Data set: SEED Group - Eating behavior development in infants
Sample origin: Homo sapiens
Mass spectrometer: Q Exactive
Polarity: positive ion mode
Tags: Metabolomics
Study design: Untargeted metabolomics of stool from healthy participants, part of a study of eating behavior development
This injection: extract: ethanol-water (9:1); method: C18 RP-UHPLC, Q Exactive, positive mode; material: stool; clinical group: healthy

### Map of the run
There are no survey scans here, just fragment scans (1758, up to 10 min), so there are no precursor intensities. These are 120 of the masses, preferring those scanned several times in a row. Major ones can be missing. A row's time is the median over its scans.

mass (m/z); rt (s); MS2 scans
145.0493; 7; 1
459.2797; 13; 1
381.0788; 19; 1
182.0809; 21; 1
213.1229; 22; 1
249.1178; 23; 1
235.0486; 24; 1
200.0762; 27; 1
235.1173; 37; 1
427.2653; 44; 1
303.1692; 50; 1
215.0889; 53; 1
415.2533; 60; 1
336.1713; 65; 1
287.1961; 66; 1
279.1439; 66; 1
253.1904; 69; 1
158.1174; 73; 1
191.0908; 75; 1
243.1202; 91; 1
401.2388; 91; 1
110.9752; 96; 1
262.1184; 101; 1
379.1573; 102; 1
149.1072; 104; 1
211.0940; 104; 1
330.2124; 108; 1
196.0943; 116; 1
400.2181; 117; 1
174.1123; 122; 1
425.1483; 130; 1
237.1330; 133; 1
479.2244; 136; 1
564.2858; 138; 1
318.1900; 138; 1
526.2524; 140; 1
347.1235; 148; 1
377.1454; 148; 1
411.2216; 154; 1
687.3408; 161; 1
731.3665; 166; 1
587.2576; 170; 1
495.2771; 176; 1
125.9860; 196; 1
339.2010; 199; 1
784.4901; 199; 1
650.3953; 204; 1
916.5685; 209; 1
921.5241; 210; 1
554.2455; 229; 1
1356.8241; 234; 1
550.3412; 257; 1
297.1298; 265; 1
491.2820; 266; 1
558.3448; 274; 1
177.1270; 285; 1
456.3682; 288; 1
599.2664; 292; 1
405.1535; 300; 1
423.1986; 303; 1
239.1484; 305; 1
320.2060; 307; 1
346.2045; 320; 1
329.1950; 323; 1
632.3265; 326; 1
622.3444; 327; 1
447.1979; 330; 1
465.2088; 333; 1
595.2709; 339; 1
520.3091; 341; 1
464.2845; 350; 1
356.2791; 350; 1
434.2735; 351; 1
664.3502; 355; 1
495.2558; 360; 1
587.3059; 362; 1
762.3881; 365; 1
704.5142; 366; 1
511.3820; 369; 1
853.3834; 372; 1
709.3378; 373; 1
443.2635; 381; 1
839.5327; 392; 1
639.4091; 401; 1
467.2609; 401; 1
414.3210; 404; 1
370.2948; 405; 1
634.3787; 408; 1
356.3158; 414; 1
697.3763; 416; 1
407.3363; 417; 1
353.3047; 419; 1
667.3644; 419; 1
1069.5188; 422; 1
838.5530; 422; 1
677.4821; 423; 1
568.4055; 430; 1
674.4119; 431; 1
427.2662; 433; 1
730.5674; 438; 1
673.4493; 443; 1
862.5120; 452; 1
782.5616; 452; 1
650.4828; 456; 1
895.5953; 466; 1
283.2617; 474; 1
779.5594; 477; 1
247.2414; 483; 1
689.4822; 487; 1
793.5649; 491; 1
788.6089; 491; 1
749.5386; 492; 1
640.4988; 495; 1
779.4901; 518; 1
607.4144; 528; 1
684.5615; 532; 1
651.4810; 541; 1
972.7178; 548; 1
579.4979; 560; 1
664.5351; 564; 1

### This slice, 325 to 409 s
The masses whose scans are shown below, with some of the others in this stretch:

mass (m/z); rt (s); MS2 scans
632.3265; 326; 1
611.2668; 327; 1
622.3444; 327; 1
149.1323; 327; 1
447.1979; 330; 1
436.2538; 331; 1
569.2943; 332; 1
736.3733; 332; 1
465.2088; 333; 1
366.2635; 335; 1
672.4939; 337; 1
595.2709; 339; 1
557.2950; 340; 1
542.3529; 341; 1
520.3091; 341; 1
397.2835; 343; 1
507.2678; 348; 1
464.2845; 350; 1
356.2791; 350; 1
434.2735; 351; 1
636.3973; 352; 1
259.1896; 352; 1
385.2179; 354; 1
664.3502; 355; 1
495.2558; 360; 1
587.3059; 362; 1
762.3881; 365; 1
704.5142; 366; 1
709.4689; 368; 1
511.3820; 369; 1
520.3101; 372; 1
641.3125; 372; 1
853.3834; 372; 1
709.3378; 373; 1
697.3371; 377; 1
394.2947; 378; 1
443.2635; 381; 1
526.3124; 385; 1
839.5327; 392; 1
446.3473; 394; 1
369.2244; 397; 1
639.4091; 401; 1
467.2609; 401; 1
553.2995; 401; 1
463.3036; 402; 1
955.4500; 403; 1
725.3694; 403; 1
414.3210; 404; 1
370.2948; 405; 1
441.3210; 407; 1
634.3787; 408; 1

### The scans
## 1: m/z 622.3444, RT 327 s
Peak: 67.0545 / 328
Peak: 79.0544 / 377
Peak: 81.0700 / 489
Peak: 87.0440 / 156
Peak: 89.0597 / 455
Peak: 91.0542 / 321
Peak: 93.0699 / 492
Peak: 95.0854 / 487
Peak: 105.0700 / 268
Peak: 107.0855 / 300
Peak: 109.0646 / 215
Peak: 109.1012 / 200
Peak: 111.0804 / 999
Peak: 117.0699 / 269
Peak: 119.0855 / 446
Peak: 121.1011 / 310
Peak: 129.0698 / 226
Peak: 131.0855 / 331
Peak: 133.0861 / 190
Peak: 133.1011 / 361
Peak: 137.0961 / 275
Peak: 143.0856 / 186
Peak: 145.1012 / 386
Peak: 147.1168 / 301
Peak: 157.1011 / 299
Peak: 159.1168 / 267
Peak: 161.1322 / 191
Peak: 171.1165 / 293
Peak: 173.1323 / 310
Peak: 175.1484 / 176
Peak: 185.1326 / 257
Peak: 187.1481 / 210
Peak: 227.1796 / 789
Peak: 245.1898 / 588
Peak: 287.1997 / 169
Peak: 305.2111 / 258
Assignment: Ion C29H52NO13+, likely [M+NH4]+ of C29H48O13; structure open. (p = 0.94).
Fragment ions: 305.2111 C19H29O3+; 287.1997 C19H27O2+; 245.1898 C17H25O+; 227.1796 C17H23+; 187.1481 C14H19+; 185.1326 C14H17+; 175.1484 C13H19+; 173.1323 C13H17+; 171.1165 C13H15+; 161.1322 C12H17+; 159.1168 C12H15+; 157.1011 C12H13+; 147.1168 C11H15+; 145.1012 C11H13+; 143.0856 C11H11+; 137.0961 C9H13O+; 131.0855 C10H11+; 129.0698 C10H9+; 121.1011 C9H13+; 119.0855 C9H11+; 117.0699 C9H9+; 111.0804 C7H11O+; 109.1012 C8H13+; 109.0646 C7H9O+; 107.0855 C8H11+; 105.0700 C8H9+; 95.0854 C7H11+; 93.0699 C7H9+; 91.0542 C7H7+; 89.0597 C4H9O2+; 87.0440 C4H7O2+; 81.0700 C6H9+; 79.0544 C6H7+; 67.0545 C5H7+

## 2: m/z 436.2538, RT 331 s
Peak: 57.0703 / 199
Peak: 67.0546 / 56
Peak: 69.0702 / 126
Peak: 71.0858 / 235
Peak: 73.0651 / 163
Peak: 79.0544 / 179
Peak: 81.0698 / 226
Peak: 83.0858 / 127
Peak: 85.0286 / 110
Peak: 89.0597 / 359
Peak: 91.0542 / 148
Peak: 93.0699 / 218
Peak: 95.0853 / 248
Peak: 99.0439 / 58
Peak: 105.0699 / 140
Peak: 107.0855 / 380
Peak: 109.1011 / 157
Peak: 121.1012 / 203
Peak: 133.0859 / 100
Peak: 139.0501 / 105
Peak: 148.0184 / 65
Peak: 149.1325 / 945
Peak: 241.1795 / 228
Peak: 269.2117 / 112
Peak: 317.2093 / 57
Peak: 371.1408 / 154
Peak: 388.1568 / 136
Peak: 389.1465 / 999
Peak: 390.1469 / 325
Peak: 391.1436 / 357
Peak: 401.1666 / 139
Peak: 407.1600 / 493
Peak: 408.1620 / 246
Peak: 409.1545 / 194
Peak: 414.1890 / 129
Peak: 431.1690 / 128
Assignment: Ion C20H38NO9+, likely [M+NH4]+ of C20H34O9; structure open. (p = 0.89).
Fragment ions: 269.2117 C16H29O3+; 241.1795 C14H25O3+; 149.1325 C11H17+; 121.1012 C9H13+; 109.1011 C8H13+; 107.0855 C8H11+; 105.0699 C8H9+; 99.0439 C5H7O2+; 95.0853 C7H11+; 93.0699 C7H9+; 91.0542 C7H7+; 89.0597 C4H9O2+; 85.0286 C4H5O2+; 83.0858 C6H11+; 81.0698 C6H9+; 79.0544 C6H7+; 73.0651 C4H9O+; 71.0858 C5H11+; 69.0702 C5H9+; 67.0546 C5H7+; 57.0703 C4H9+

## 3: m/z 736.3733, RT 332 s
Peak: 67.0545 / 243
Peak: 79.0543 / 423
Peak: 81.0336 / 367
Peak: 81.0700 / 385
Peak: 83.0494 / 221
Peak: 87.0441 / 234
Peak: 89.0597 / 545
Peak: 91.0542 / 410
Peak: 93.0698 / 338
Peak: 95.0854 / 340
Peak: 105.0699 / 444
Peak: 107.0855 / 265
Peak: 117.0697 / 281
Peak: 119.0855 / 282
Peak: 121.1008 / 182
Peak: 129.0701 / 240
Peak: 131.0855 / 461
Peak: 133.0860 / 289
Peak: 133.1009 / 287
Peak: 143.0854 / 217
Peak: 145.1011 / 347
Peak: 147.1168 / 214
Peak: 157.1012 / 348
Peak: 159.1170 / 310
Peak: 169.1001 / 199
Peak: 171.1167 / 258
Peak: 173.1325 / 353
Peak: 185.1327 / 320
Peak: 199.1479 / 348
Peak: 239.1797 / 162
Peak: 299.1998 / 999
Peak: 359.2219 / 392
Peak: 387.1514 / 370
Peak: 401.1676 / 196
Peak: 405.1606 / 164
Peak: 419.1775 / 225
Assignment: Tentative composition C34H58NO16+. (p = 0.53).
Fragment ions: 419.1775 C18H29NO10+•; 405.1606 C14H29O13+; 401.1676 C18H27NO9+•; 387.1514 C17H25NO9+•; 359.2219 C22H31O4+; 299.1998 C20H27O2+; 239.1797 C18H23+; 199.1479 C15H19+; 185.1327 C14H17+; 173.1325 C13H17+; 171.1167 C13H15+; 169.1001 C13H13+; 159.1170 C12H15+; 157.1012 C12H13+; 147.1168 C11H15+; 145.1011 C11H13+; 143.0854 C11H11+; 131.0855 C10H11+; 129.0701 C10H9+; 121.1008 C9H13+; 119.0855 C9H11+; 117.0697 C9H9+; 107.0855 C8H11+; 105.0699 C8H9+; 95.0854 C7H11+; 93.0698 C7H9+; 91.0542 C7H7+; 89.0597 C4H9O2+; 87.0441 C4H7O2+; 83.0494 C5H7O+; 81.0700 C6H9+; 81.0336 C5H5O+; 79.0543 C6H7+; 67.0545 C5H7+

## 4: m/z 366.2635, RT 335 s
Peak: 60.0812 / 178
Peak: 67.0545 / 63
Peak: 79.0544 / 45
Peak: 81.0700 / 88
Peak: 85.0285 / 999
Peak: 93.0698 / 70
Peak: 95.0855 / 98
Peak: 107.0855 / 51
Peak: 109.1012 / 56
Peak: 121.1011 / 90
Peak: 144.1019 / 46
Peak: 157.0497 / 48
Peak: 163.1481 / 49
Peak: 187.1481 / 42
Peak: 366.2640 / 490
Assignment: Composition C21H36NO4+; not identified further. (p = 1.00).
Fragment ions: 366.2640 C21H36NO4+ (precursor); 187.1481 C14H19+; 163.1481 C12H19+; 157.0497 C7H9O4+; 144.1019 C7H14NO2+; 121.1011 C9H13+; 109.1012 C8H13+; 107.0855 C8H11+; 95.0855 C7H11+; 93.0698 C7H9+; 85.0285 C4H5O2+; 81.0700 C6H9+; 79.0544 C6H7+; 67.0545 C5H7+; 60.0812 C3H10N+

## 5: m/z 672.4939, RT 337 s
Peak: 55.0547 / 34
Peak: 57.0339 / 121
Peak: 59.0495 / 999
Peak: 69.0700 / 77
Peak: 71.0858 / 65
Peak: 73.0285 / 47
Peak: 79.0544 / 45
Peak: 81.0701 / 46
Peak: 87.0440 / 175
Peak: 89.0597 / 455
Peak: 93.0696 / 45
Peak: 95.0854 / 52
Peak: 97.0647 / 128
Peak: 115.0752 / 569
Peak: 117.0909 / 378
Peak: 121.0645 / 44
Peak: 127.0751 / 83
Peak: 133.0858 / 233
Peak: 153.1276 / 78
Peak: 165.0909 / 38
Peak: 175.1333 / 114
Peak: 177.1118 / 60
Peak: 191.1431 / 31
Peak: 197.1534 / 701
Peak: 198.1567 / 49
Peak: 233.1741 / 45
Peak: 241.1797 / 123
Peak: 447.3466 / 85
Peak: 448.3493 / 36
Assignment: By mass alone: 153.1276 C10H17O+, 127.0751 C7H11O2+, 117.0909 C6H13O2+, 115.0752 C6H11O2+, 97.0647 C6H9O+, 95.0854 C7H11+, 89.0597 C4H9O2+, 87.0440 C4H7O2+, 71.0858 C5H11+, 69.0700 C5H9+, 59.0495 C3H7O+, 57.0339 C3H5O+. Often a marker: 89.0597 (polyethylene glycol unit); isomers are possible.

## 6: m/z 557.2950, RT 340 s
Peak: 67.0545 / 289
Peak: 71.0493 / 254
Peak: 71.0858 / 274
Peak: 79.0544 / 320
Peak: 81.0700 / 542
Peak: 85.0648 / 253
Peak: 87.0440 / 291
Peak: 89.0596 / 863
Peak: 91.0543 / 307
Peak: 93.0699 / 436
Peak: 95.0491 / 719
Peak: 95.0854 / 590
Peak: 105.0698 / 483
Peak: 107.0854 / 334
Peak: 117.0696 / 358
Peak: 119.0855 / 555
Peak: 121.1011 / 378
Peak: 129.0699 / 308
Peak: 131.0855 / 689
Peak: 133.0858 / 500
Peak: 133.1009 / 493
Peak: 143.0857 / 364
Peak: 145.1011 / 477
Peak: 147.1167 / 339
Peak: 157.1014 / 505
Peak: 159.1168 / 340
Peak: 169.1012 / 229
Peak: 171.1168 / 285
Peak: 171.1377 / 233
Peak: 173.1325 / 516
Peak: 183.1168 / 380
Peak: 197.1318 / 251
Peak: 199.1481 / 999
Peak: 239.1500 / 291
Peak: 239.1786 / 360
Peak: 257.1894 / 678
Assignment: Ion C28H45O11+, likely [M+H]+ of C28H44O11; structure open. (p = 0.96).
Fragment ions: 257.1894 C18H25O+; 239.1786 C18H23+; 199.1481 C15H19+; 197.1318 C15H17+; 183.1168 C14H15+; 173.1325 C13H17+; 171.1377 C10H19O2+; 171.1168 C13H15+; 169.1012 C13H13+; 159.1168 C12H15+; 157.1014 C12H13+; 147.1167 C11H15+; 145.1011 C11H13+; 143.0857 C11H11+; 131.0855 C10H11+; 129.0699 C10H9+; 121.1011 C9H13+; 119.0855 C9H11+; 117.0696 C9H9+; 107.0854 C8H11+; 105.0698 C8H9+; 95.0854 C7H11+; 95.0491 C6H7O+; 93.0699 C7H9+; 91.0543 C7H7+; 89.0596 C4H9O2+; 87.0440 C4H7O2+; 85.0648 C5H9O+; 81.0700 C6H9+; 79.0544 C6H7+; 71.0858 C5H11+; 71.0493 C4H7O+; 67.0545 C5H7+

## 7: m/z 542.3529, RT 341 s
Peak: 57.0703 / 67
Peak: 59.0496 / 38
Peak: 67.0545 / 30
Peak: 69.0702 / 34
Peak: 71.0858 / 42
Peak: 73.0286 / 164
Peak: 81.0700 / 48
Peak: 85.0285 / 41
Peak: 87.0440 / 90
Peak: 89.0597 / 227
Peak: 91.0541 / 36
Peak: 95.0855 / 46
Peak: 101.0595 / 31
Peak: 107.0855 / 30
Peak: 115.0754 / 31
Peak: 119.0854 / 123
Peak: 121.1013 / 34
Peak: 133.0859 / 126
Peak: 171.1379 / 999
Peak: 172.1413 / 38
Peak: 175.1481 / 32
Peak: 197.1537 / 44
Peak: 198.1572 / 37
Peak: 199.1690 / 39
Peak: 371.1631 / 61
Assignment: Ion C25H52NO11+, likely [M+NH4]+ of C25H48O11; structure open. (p = 0.96).
Fragment ions: 197.1537 C12H21O2+; 171.1379 C10H19O2+; 119.0854 C9H11+; 95.0855 C7H11+; 89.0597 C4H9O2+; 87.0440 C4H7O2+; 85.0285 C4H5O2+; 81.0700 C6H9+; 73.0286 C3H5O2+; 71.0858 C5H11+; 57.0703 C4H9+
Ranked candidates for C25H48O11 [M+NH4]+: CCCCCCCC(=O)OCCOCCOCCOCCOCCOCCOCCOCCC(=O)O: 0.17; CCCCCCCC(=O)OCCOCCOCCOCCOCCOCCOCCOCC(=O)OC: 0.13; CCCCC(CC)C(=O)OCCOCCOCCOCCOCCOCCOCCOCCC(=O)O: 0.07; none of these: 0.63

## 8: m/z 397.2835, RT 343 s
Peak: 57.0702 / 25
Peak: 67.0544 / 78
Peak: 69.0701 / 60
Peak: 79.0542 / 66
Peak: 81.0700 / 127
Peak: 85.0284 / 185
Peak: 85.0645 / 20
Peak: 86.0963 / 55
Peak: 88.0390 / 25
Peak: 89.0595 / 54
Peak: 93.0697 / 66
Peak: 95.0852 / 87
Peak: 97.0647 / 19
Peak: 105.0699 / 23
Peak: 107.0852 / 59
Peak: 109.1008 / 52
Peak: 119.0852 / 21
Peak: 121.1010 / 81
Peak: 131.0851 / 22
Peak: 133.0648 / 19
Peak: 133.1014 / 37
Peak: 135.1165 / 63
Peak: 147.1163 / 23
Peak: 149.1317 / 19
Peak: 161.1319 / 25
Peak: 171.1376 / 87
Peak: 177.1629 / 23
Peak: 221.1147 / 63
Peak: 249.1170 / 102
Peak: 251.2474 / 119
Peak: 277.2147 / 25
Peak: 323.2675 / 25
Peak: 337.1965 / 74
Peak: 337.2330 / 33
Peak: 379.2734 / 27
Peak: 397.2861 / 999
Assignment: Tentative composition C25H37N2O2+. This ion alone may not settle the call. (p = 0.61).
Fragment ions: 397.2861 C25H37N2O2+ (precursor); 379.2734 C25H35N2O+ (loss of H2O); 251.2474 C16H31N2+; 177.1629 C13H21+; 171.1376 C10H19O2+; 161.1319 C12H17+; 149.1317 C11H17+; 147.1163 C11H15+; 135.1165 C10H15+; 133.0648 C9H9O+; 131.0851 C10H11+; 121.1010 C9H13+; 119.0852 C9H11+; 109.1008 C8H13+; 107.0852 C8H11+; 105.0699 C8H9+; 97.0647 C6H9O+; 95.0852 C7H11+; 93.0697 C7H9+; 88.0390 C3H6NO2+; 86.0963 C5H12N+; 85.0645 C5H9O+; 85.0284 C4H5O2+; 81.0700 C6H9+; 79.0542 C6H7+; 69.0701 C5H9+; 67.0544 C5H7+; 57.0702 C4H9+

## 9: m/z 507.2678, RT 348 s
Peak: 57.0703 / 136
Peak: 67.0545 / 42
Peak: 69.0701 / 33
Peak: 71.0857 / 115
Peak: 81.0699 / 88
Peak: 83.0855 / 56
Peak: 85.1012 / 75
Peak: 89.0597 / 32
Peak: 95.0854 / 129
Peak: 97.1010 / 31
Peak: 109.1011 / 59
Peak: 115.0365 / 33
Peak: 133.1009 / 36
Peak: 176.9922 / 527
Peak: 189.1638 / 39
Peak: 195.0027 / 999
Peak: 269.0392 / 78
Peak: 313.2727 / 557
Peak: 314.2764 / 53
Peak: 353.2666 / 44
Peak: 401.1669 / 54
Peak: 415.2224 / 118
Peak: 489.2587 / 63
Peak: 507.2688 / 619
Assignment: [M+Na]+ of LPG 16:0, C22H45O9P. (p = 0.90).
Fragment ions: 507.2688 C22H45NaO9P+ (precursor); 489.2587 C22H43NaO8P+ (loss of H2O); 415.2224 C19H37NaO6P+ (loss of C3H8O3); 353.2666 C19H38NaO4+; 313.2727 C19H37O3+; 195.0027 C3H9NaO6P+; 176.9922 C3H7NaO5P+; 109.1011 C8H13+; 95.0854 C7H11+; 85.1012 C6H13+; 83.0855 C6H11+; 81.0699 C6H9+; 71.0857 C5H11+; 67.0545 C5H7+; 57.0703 C4H9+

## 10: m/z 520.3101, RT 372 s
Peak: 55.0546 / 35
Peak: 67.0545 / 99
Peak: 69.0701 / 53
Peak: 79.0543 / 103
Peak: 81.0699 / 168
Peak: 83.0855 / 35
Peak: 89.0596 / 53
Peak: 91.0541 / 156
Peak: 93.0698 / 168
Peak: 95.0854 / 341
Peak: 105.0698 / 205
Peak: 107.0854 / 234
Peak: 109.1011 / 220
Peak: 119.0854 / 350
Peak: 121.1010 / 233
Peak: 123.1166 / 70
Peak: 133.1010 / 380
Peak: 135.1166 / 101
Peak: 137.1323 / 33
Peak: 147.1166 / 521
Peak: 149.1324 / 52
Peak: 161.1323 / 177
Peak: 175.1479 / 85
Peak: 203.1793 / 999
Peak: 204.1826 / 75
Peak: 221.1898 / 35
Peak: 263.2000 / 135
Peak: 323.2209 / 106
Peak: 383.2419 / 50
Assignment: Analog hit: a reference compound | CC(=CCC(COC1OC(CO)C(O)C(O)C1O)C(C)C(=O)O)CC1CC(C)C(=O)O1 | [M+NH4]+ | delta +56.0626 | +C4H8. Formula C25H42O10, [M+NH4]+. The link is tentative.
Fragment ions: 203.1793 C15H23+; 175.1479 C13H19+; 161.1323 C12H17+; 149.1324 C11H17+; 147.1166 C11H15+; 137.1323 C10H17+; 135.1166 C10H15+; 123.1166 C9H15+; 121.1010 C9H13+; 119.0854 C9H11+; 109.1011 C8H13+; 107.0854 C8H11+; 105.0698 C8H9+; 95.0854 C7H11+; 93.0698 C7H9+; 91.0541 C7H7+; 81.0699 C6H9+; 79.0543 C6H7+; 69.0701 C5H9+; 67.0545 C5H7+; 55.0546 C4H7+

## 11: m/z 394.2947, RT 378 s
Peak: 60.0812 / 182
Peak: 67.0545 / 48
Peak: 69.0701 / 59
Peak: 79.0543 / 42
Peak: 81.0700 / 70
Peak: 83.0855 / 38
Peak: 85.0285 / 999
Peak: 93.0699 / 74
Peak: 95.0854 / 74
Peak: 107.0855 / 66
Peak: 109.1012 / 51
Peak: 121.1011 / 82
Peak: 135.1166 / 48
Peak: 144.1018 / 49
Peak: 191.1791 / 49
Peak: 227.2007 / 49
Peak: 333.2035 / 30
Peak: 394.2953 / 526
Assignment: Composition C23H40NO4+; not identified further. (p = 1.00). Class: Fatty Acyls.
Fragment ions: 394.2953 C23H40NO4+ (precursor); 227.2007 C14H27O2+; 191.1791 C14H23+; 144.1018 C7H14NO2+; 135.1166 C10H15+; 121.1011 C9H13+; 109.1012 C8H13+; 107.0855 C8H11+; 95.0854 C7H11+; 93.0699 C7H9+; 85.0285 C4H5O2+; 81.0700 C6H9+; 79.0543 C6H7+; 69.0701 C5H9+; 67.0545 C5H7+; 60.0812 C3H10N+

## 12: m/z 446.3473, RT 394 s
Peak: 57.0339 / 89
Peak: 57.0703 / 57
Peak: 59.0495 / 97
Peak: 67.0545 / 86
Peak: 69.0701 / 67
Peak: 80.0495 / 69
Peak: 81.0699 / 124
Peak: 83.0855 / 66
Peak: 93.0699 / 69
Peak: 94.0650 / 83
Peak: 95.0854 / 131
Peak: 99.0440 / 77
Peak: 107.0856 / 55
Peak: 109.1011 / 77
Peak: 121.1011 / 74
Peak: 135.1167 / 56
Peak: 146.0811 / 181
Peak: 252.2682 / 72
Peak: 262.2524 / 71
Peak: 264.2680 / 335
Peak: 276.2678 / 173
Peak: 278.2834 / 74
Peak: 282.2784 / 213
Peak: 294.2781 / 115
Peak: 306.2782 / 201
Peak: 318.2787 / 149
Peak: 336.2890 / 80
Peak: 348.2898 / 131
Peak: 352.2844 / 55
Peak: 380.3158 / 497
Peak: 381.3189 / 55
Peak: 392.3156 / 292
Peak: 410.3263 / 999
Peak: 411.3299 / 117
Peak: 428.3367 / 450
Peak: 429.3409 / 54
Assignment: Ion C24H48NO6+, likely [M+H]+ of C24H47NO6; structure open. (p = 0.80).
Fragment ions: 428.3367 C24H46NO5+ (loss of H2O); 410.3263 C24H44NO4+ (loss of 2 H2O); 392.3156 C24H42NO3+ (loss of 3 H2O); 380.3158 C23H42NO3+; 352.2844 C21H38NO3+; 348.2898 C22H38NO2+; 336.2890 C21H38NO2+; 318.2787 C21H36NO+; 294.2781 C19H36NO+; 282.2784 C18H36NO+; 278.2834 C19H36N+; 264.2680 C18H34N+; 252.2682 C17H34N+; 146.0811 C6H12NO3+; 135.1167 C10H15+; 121.1011 C9H13+; 109.1011 C8H13+; 107.0856 C8H11+; 99.0440 C5H7O2+; 95.0854 C7H11+; 94.0650 C6H8N+; 93.0699 C7H9+; 83.0855 C6H11+; 81.0699 C6H9+; 80.0495 C5H6N+; 69.0701 C5H9+; 67.0545 C5H7+; 59.0495 C3H7O+; 57.0703 C4H9+; 57.0339 C3H5O+

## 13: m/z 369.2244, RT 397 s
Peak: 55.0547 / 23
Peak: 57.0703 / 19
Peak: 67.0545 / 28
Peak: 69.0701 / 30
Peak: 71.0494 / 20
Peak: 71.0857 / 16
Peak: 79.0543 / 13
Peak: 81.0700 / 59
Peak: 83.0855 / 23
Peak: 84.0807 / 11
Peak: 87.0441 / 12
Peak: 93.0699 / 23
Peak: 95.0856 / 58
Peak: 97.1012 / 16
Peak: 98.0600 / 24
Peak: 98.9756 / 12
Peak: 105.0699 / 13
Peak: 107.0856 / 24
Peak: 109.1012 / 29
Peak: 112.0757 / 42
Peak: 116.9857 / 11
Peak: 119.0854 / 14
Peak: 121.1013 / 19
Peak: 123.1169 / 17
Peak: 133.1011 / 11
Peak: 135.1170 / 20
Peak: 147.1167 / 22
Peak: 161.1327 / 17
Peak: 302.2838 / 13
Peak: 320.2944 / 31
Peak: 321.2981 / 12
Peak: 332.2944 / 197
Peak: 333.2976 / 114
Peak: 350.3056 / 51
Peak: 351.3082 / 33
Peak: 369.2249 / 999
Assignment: Tentative composition C18H34NaO6+. The call may need more than this one scan.

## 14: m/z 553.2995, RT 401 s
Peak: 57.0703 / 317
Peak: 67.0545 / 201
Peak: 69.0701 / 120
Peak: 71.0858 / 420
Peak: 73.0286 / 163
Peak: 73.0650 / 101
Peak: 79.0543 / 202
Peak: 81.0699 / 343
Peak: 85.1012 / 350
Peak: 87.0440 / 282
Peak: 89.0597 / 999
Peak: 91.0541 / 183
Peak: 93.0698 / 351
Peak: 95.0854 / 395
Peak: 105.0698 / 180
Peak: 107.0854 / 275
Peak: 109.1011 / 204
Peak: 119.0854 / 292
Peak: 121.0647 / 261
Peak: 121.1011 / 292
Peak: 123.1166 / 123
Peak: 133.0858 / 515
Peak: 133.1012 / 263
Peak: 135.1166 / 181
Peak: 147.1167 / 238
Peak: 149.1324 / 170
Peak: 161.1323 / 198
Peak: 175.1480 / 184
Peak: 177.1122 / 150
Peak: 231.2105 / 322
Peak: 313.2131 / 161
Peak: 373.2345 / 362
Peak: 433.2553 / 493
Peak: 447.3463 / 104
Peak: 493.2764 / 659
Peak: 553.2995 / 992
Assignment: By mass alone: 161.1323 C12H17+, 149.1324 C11H17+, 147.1167 C11H15+, 135.1166 C10H15+, 123.1166 C9H15+, 121.1011 C9H13+, 121.0647 C8H9O+, 119.0854 C9H11+, 109.1011 C8H13+, 107.0854 C8H11+, 105.0698 C8H9+, 95.0854 C7H11+, 93.0698 C7H9+, 91.0541 C7H7+, 89.0597 C4H9O2+, 87.0440 C4H7O2+, 85.1012 C6H13+, 81.0699 C6H9+, 79.0543 C6H7+, 73.0650 C4H9O+, 73.0286 C3H5O2+, 71.0858 C5H11+, 69.0701 C5H9+, 67.0545 C5H7+, 57.0703 C4H9+. Often a marker: 91.0541 (benzyl or tropylium), 89.0597 (polyethylene glycol unit); isomers are possible.

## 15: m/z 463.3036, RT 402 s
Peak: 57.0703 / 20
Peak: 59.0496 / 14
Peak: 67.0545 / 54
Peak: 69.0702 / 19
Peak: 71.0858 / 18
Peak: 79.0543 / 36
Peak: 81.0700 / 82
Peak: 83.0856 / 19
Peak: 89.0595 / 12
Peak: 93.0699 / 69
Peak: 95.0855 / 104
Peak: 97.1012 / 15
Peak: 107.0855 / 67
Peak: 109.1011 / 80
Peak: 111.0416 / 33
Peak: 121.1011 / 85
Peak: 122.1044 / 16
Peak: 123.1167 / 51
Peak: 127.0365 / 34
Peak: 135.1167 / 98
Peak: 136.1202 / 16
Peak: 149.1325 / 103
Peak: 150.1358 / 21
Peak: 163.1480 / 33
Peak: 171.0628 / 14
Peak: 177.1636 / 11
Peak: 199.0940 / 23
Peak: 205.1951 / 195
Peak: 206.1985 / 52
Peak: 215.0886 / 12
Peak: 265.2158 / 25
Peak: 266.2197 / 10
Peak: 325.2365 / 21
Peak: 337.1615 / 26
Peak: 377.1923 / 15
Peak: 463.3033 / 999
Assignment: By mass alone: 163.1480 C12H19+, 149.1325 C11H17+, 135.1167 C10H15+, 123.1167 C9H15+, 121.1011 C9H13+, 109.1011 C8H13+, 107.0855 C8H11+, 97.1012 C7H13+, 95.0855 C7H11+, 93.0699 C7H9+, 89.0595 C4H9O2+, 83.0856 C6H11+, 81.0700 C6H9+, 79.0543 C6H7+, 71.0858 C5H11+, 69.0702 C5H9+, 67.0545 C5H7+, 59.0496 C3H7O+, 57.0703 C4H9+.

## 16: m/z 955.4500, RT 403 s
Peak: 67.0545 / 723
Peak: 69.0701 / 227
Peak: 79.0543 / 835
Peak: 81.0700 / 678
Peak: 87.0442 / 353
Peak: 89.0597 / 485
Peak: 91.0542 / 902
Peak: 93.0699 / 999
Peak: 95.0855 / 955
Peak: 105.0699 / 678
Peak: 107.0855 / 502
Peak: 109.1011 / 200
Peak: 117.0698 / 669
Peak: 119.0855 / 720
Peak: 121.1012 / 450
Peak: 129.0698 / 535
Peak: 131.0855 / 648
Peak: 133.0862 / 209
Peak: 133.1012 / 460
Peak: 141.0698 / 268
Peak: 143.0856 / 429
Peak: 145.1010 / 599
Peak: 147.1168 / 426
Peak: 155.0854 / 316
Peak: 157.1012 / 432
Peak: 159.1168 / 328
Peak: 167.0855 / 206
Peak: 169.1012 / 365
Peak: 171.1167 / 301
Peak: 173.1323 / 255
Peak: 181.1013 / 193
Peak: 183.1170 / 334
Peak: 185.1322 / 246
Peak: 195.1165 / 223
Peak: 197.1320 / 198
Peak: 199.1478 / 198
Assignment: By mass alone: 173.1323 C13H17+, 171.1167 C13H15+, 169.1012 C13H13+, 159.1168 C12H15+, 157.1012 C12H13+, 155.0854 C12H11+, 147.1168 C11H15+, 145.1010 C11H13+, 143.0856 C11H11+, 141.0698 C11H9+, 131.0855 C10H11+, 129.0698 C10H9+, 121.1012 C9H13+, 119.0855 C9H11+, 117.0698 C9H9+, 109.1011 C8H13+, 107.0855 C8H11+, 105.0699 C8H9+, 95.0855 C7H11+, 93.0699 C7H9+, 91.0542 C7H7+, 89.0597 C4H9O2+, 87.0442 C4H7O2+, 81.0700 C6H9+, 79.0543 C6H7+, 69.0701 C5H9+, 67.0545 C5H7+. Often a marker: 91.0542 (benzyl or tropylium), 89.0597 (polyethylene glycol unit); isomers are possible.

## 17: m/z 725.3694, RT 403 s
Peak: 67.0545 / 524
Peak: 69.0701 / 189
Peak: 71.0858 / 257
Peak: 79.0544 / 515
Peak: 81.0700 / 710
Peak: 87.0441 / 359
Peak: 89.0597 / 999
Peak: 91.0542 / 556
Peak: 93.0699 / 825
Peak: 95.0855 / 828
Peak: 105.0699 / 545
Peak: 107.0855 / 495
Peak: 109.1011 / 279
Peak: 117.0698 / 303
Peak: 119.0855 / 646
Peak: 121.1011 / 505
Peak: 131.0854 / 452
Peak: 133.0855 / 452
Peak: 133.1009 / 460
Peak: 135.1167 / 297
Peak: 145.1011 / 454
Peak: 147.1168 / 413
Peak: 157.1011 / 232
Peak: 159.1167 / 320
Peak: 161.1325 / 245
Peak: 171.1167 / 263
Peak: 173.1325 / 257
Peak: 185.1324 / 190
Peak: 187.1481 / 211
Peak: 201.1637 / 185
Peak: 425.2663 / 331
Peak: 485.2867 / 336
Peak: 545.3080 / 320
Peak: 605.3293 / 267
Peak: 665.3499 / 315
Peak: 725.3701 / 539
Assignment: Neutral losses: C2H4O2 to 665.3499, C6H12O6 to 545.3080. By mass alone: 173.1325 C13H17+, 171.1167 C13H15+, 161.1325 C12H17+, 159.1167 C12H15+, 157.1011 C12H13+, 147.1168 C11H15+, 145.1011 C11H13+, 135.1167 C10H15+, 131.0854 C10H11+, 121.1011 C9H13+, 119.0855 C9H11+, 117.0698 C9H9+, 109.1011 C8H13+, 107.0855 C8H11+, 105.0699 C8H9+, 95.0855 C7H11+, 93.0699 C7H9+, 91.0542 C7H7+, 89.0597 C4H9O2+, 87.0441 C4H7O2+, 81.0700 C6H9+, 79.0544 C6H7+, 71.0858 C5H11+, 69.0701 C5H9+, 67.0545 C5H7+. Often a marker: 91.0542 (benzyl or tropylium), 89.0597 (polyethylene glycol unit); isomers are possible.

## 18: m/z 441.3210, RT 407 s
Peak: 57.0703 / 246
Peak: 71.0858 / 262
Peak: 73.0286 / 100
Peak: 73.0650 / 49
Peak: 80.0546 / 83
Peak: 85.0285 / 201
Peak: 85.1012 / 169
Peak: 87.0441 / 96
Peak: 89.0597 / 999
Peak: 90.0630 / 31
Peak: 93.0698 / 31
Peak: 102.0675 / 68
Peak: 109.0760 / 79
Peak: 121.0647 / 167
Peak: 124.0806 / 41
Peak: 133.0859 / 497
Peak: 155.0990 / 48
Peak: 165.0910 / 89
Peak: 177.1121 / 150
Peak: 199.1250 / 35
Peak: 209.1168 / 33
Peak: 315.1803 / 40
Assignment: Tentatively CCCCCCCCCc1ccc(OCCOCCOCCOCCOCCO)cc1 or a related isomer (C25H44O6, [M+H]+). (p = 0.52).
Fragment ions: 315.1803 C16H27O6+; 165.0910 C10H13O2+; 121.0647 C8H9O+; 87.0441 C4H7O2+; 85.1012 C6H13+; 85.0285 C4H5O2+; 73.0650 C4H9O+; 73.0286 C3H5O2+; 71.0858 C5H11+; 57.0703 C4H9+
Ranked candidates for C25H44O6 [M+H]+: CCCCCCCCCc1ccc(OCCOCCOCCOCCOCCO)cc1: 0.27; CCCCCCC(C)(C)c1ccc(OCCOCCOCCOCCOCCO)cc1: 0.14; none of these: 0.59

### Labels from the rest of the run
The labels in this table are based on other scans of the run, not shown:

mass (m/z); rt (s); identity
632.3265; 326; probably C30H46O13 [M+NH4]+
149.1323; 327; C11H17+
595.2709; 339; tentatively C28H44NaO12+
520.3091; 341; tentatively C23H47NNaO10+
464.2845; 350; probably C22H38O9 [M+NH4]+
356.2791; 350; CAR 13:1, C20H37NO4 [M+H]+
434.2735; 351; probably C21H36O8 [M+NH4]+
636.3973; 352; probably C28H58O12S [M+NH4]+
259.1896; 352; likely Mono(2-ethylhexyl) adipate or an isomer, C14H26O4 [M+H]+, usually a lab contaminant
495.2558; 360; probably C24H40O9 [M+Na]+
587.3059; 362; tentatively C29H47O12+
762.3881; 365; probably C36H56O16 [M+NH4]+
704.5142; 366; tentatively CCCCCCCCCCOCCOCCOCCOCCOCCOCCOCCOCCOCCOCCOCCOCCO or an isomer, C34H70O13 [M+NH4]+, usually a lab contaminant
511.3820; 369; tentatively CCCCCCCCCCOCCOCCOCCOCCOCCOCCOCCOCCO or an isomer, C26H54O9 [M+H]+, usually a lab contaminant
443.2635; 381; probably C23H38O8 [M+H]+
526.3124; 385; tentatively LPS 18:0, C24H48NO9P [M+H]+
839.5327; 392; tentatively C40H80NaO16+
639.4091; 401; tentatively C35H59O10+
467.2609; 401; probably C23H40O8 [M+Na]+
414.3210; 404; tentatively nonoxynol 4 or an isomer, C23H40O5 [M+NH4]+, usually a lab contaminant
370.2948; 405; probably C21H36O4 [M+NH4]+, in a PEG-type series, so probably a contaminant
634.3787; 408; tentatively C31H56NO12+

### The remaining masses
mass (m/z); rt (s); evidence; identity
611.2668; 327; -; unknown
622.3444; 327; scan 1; probably C29H48O13 [M+NH4]+
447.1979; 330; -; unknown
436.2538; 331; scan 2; probably C20H34O9 [M+NH4]+
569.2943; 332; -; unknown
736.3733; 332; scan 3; tentatively C34H58NO16+
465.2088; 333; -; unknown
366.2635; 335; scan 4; C21H36NO4+
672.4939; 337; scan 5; unknown
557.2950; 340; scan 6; probably C28H44O11 [M+H]+
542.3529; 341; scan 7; probably C25H48O11 [M+NH4]+
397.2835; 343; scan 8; tentatively C25H37N2O2+
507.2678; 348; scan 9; LPG 16:0, C22H45O9P [M+Na]+
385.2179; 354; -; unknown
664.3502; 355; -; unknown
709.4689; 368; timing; probably [M+Na]+ of the molecule that gives 704.5142 (C34H70O13), usually a lab contaminant
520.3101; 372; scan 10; probably C25H42O10 [M+NH4]+
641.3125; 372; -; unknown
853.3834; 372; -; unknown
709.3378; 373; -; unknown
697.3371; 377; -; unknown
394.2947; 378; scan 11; C23H40NO4+
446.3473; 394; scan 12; probably C24H47NO6 [M+H]+
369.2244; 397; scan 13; tentatively C18H34NaO6+
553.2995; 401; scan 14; unknown
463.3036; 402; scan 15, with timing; probably [M+Na]+ of the molecule that gives 441.3210 (tentatively CCCCCCCCCc1ccc(OCCOCCOCCOCCOCCO)cc1 or an isomer), usually a lab contaminant
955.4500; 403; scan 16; unknown
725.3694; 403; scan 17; unknown
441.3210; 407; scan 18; tentatively CCCCCCCCCc1ccc(OCCOCCOCCOCCOCCO)cc1 or an isomer, C25H44O6 [M+H]+, usually a lab contaminant

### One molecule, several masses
- At 366 s, 2 masses probably come from one molecule, tentatively CCCCCCCCCCOCCOCCOCCOCCOCCOCCOCCOCCOCCOCCOCCOCCO or an isomer (C34H70O13), usually a lab contaminant: 704.5142 [M+NH4]+ and 709.4689 [M+Na]+.
- At 407 s, 2 masses probably come from one molecule, tentatively CCCCCCCCCc1ccc(OCCOCCOCCOCCOCCO)cc1 or an isomer (C25H44O6), usually a lab contaminant: 441.3210 [M+H]+ and 463.3036 [M+Na]+.